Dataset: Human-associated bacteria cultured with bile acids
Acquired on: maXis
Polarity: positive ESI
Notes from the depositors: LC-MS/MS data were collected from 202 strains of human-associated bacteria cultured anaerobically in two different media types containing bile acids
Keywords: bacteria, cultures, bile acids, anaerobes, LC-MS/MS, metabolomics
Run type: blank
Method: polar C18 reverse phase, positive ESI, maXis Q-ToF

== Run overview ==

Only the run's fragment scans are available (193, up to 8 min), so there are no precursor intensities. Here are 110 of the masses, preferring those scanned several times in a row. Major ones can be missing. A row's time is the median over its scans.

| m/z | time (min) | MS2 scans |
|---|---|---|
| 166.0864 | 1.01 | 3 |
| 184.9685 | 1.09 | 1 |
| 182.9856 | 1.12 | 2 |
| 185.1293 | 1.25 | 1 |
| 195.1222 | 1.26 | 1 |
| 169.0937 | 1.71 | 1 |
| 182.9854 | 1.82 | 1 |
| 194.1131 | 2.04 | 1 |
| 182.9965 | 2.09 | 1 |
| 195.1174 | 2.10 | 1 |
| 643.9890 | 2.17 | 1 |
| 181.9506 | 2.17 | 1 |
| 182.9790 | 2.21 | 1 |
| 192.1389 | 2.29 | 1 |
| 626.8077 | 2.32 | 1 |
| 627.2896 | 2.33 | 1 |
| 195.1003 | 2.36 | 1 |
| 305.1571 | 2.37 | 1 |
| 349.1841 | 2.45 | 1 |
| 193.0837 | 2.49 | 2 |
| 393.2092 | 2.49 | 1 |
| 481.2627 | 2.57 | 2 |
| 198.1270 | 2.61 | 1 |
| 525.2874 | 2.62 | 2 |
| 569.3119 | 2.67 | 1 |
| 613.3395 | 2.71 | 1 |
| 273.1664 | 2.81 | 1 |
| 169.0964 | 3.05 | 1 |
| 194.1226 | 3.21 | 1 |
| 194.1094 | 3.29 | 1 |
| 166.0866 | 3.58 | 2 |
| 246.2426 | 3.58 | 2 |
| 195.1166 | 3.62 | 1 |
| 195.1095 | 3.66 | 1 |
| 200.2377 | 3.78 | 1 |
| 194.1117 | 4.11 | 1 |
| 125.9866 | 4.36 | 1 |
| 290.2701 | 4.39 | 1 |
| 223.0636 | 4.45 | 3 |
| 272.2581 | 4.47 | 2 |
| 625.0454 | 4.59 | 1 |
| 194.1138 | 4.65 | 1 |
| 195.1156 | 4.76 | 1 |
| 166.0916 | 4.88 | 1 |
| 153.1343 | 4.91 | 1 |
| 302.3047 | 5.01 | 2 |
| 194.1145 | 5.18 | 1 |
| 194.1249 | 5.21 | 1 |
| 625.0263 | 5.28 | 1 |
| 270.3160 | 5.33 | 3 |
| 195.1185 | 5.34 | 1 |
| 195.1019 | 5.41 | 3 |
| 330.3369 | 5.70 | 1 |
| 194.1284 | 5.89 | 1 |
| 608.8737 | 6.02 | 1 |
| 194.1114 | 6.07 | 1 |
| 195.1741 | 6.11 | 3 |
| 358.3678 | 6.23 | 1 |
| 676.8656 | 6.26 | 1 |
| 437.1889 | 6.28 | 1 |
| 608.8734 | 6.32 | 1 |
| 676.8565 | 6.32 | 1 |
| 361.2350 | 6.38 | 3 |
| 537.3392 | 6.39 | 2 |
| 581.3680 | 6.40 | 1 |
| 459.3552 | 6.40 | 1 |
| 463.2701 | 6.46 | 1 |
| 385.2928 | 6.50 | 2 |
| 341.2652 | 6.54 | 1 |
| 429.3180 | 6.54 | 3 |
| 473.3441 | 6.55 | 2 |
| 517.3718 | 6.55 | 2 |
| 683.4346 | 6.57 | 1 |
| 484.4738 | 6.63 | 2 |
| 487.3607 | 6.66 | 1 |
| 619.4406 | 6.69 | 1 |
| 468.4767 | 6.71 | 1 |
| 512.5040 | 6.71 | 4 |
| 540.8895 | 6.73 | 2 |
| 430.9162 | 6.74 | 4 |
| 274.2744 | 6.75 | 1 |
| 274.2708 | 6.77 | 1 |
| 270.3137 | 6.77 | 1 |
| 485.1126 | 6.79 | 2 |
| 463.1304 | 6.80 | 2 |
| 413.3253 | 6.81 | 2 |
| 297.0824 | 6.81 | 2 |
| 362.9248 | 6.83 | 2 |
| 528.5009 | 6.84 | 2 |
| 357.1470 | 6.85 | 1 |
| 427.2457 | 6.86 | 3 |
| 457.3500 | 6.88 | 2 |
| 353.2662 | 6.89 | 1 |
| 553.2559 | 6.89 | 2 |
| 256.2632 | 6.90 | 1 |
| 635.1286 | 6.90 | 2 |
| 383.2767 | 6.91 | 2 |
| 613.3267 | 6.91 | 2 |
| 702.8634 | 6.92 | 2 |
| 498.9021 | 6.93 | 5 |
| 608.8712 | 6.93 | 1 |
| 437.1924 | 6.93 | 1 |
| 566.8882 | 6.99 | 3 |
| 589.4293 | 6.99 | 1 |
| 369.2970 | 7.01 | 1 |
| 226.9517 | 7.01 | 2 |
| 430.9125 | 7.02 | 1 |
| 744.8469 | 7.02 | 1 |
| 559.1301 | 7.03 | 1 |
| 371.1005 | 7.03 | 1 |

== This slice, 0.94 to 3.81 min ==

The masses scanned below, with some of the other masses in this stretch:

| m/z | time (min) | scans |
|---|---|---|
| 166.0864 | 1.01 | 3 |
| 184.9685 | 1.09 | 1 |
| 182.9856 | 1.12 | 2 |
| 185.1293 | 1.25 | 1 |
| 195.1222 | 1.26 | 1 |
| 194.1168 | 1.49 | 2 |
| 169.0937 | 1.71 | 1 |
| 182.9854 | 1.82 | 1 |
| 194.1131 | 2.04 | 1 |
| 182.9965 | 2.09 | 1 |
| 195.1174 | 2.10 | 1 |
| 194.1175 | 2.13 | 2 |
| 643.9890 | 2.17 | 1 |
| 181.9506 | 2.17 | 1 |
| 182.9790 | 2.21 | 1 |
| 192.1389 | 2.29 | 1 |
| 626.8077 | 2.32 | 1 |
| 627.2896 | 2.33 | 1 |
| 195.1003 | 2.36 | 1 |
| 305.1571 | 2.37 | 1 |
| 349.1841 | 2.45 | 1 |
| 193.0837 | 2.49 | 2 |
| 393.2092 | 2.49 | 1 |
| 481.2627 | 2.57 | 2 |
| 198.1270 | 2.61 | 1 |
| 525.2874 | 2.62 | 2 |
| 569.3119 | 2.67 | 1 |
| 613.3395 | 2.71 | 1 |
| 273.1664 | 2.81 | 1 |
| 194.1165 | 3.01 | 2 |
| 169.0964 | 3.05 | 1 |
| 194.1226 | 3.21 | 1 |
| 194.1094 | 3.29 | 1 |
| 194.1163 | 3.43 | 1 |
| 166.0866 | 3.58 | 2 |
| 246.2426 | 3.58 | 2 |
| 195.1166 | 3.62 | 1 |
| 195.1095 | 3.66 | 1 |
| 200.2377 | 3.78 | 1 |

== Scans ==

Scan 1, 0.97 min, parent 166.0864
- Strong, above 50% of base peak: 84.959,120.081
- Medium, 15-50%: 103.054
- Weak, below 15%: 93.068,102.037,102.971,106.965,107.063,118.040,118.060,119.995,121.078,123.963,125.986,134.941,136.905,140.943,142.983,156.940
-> The ion is C9H12NO2+. A better scan would help confirm this. Some main peaks are unassigned, so the spectrum may be mixed.

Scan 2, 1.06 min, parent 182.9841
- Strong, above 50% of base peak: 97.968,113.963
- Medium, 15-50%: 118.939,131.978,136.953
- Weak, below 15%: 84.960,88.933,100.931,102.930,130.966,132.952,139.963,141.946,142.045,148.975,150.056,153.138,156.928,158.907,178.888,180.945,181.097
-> Likely inorganic or metal-containing ion.

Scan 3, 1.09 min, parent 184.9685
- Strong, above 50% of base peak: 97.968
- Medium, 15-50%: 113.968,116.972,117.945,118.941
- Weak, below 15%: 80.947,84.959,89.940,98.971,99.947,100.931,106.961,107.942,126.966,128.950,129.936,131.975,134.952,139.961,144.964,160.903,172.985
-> Likely inorganic or metal-containing ion.

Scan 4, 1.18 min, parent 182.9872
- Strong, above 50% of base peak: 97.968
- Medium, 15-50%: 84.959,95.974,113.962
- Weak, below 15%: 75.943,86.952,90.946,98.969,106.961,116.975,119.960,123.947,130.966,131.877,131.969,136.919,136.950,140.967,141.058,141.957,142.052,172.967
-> Likely inorganic or metal-containing ion.

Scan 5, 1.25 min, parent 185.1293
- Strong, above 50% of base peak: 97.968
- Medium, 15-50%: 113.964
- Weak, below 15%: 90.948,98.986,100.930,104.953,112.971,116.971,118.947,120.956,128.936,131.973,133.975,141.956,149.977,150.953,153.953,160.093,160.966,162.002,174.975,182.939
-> Best ion formula, uncertain: C9H17N2O2+. Another ion of the same compound would help confirm this. Some main peaks are unassigned, so the spectrum may be mixed.

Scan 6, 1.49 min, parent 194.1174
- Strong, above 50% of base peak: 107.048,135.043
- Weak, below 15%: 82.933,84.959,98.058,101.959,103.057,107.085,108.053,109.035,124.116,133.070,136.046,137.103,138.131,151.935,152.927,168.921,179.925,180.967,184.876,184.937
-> The ion is C11H16NO2+. A better scan would help confirm this.

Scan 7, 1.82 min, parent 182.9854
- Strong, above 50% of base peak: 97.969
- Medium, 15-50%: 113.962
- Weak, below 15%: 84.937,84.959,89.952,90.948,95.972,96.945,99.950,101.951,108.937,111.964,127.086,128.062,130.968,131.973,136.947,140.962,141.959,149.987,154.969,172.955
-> Likely inorganic or metal-containing ion.

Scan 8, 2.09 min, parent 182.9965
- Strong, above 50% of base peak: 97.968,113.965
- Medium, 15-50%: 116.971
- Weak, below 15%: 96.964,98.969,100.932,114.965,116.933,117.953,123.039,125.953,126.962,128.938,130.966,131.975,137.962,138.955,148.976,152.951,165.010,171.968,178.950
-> Likely inorganic or metal-containing ion.

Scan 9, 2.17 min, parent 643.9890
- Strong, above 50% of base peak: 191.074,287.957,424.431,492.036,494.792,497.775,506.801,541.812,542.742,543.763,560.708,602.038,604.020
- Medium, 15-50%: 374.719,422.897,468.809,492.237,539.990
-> Likely inorganic or metal-containing ion.

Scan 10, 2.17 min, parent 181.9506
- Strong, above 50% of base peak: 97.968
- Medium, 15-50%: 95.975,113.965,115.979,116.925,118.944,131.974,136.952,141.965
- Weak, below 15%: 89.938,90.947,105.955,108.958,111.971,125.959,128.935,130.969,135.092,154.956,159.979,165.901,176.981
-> Likely inorganic or metal-containing ion.

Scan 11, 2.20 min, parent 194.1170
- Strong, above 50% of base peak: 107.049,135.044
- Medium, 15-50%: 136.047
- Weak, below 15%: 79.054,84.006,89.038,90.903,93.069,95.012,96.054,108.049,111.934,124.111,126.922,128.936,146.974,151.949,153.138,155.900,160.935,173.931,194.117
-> Best ion formula, uncertain: C11H16NO2+. A better scan would help confirm this.
Fragment ions: 194.117: precursor; 135.044: C8H7O2+; 107.049: C7H7O+; 93.069: C7H9+; 89.038: C7H5+; 79.054: C6H7+

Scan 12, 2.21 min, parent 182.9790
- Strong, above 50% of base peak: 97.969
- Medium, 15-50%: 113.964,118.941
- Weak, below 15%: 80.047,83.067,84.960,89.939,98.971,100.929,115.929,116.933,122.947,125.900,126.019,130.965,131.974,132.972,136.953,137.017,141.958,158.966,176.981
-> Likely inorganic or metal-containing ion.

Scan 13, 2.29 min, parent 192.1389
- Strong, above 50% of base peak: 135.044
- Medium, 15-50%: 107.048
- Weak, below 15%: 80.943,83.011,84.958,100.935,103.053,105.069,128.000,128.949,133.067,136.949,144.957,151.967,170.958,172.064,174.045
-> Best ion formula, uncertain: C12H18NO+. A better scan would help confirm this. Some main peaks are unassigned, so the spectrum may be mixed.

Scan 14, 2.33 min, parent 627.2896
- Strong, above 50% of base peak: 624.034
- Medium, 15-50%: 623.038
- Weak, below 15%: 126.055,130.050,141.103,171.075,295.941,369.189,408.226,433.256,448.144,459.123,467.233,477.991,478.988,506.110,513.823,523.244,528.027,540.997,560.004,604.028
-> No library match. Formula: undetermined. Small ions: 141.103 C7H13N2O+, 130.050 C5H8NO3+, 126.055 C6H8NO2+.

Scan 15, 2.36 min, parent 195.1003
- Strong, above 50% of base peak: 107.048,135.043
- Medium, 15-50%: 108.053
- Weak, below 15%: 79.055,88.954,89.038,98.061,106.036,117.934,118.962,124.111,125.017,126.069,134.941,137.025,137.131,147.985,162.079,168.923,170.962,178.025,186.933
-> Likely formula C11H14O3 ([M+H]+, ion C11H15O3+). A better scan would help confirm this.
Fragment ions: 135.043: C8H7O2+; 89.038: C7H5+; 79.055: C6H7+

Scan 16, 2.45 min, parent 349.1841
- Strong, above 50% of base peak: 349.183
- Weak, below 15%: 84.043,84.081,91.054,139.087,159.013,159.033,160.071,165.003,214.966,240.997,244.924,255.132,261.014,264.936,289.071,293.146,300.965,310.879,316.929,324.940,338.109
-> Best ion formula, uncertain: C18H23F2N4O+. A better scan would help confirm this.

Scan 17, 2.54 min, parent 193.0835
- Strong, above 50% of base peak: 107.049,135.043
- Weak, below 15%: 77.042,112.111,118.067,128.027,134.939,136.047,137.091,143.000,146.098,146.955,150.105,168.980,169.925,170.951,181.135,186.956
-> Best ion formula, uncertain: C9H14NaO3+. A better scan would help confirm this.

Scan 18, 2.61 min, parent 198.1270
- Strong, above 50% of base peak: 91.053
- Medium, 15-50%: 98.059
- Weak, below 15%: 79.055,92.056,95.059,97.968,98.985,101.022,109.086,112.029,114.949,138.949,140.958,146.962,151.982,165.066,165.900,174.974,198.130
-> The ion is C14H16N+. A better scan would help confirm this.
Fragment ions: 91.053: C7H7+; 79.055: C6H7+

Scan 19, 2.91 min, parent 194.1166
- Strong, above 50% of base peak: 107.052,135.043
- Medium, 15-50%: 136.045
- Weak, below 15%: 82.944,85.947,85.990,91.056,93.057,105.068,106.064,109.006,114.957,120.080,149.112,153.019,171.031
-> The ion is C11H16NO2+. A better scan would help confirm this.
Fragment ions: 135.043: C8H7O2+

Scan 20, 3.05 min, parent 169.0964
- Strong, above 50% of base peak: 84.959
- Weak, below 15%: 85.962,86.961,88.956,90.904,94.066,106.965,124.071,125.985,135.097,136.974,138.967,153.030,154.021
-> Best ion formula, uncertain: C8H13N2O2+. A better scan would help confirm this. Some main peaks are unassigned, so the spectrum may be mixed.

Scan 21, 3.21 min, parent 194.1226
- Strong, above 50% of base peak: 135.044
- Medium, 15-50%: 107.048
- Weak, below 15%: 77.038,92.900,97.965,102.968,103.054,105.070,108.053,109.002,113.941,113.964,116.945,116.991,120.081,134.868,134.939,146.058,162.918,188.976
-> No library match. Formula: undetermined.

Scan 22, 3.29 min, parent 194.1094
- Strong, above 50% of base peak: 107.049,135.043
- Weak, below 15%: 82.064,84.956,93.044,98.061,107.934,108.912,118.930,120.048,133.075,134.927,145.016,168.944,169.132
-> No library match. Formula: undetermined.

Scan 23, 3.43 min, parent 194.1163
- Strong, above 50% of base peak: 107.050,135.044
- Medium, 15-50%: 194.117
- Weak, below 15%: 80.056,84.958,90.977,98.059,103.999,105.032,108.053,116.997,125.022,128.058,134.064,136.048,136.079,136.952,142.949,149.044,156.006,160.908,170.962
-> The ion is C11H16NO2+. A better scan would help confirm this.
Fragment ions: 194.117: precursor; 135.044: C8H7O2+; 107.050: C7H7O+; 98.059: C5H8NO+

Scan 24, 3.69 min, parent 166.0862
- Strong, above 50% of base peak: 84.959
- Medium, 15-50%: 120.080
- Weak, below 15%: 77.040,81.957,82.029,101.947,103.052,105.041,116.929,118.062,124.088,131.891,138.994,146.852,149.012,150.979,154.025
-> Best ion formula, uncertain: C9H12NO2+. Some main peaks are unassigned, so the spectrum may be mixed.

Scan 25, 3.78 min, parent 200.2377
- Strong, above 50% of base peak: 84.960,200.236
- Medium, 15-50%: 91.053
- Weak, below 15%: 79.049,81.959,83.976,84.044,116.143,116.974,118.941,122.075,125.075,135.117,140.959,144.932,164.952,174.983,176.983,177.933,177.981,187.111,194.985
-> Best ion formula, uncertain: C13H30N+. A better scan would help confirm this.

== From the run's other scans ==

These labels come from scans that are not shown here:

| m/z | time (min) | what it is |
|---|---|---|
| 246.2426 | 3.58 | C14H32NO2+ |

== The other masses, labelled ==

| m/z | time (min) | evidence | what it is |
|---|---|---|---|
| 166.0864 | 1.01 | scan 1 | probably C9H12NO2+ (the spectrum may be mixed) |
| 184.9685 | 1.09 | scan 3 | probably an inorganic or metal-containing ion |
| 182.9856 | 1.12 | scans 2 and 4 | probably an inorganic or metal-containing ion |
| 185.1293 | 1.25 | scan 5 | tentatively C9H17N2O2+ (the spectrum may be mixed) |
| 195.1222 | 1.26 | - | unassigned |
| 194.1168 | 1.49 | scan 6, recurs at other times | probably C11H16NO2+ (perhaps background, or a peak's tail) |
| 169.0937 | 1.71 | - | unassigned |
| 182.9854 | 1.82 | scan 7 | probably an inorganic or metal-containing ion |
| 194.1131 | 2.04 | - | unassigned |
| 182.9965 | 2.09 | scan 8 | probably an inorganic or metal-containing ion |
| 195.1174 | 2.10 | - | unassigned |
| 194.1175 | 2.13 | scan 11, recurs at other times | tentatively C11H16NO2+ (perhaps background, or a peak's tail) |
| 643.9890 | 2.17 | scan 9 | probably an inorganic or metal-containing ion |
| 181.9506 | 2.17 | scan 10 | probably an inorganic or metal-containing ion |
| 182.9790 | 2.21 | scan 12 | probably an inorganic or metal-containing ion |
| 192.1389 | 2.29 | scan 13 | tentatively C12H18NO+ (the spectrum may be mixed) |
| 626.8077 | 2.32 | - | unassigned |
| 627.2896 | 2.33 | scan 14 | unassigned |
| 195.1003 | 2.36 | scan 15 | probably C11H14O3 [M+H]+ |
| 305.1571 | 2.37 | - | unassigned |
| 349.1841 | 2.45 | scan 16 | tentatively C18H23F2N4O+ |
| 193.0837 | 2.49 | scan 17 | tentatively C9H14NaO3+ |
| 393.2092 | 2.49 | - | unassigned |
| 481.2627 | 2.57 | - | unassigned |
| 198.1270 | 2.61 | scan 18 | probably C14H16N+ |
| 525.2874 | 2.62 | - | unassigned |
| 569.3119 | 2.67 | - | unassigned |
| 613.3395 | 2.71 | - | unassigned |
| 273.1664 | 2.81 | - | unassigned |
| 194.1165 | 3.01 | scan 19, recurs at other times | probably C11H16NO2+ (perhaps background, or a peak's tail) |
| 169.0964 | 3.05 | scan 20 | tentatively C8H13N2O2+ (the spectrum may be mixed) |
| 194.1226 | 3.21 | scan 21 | unassigned |
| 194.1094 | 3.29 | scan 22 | unassigned |
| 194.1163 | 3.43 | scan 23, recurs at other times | probably C11H16NO2+ (perhaps background, or a peak's tail) |
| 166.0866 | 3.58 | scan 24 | tentatively C9H12NO2+ (the spectrum may be mixed) |
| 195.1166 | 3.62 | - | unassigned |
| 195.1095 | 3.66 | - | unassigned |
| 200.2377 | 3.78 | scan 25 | tentatively C13H30N+ |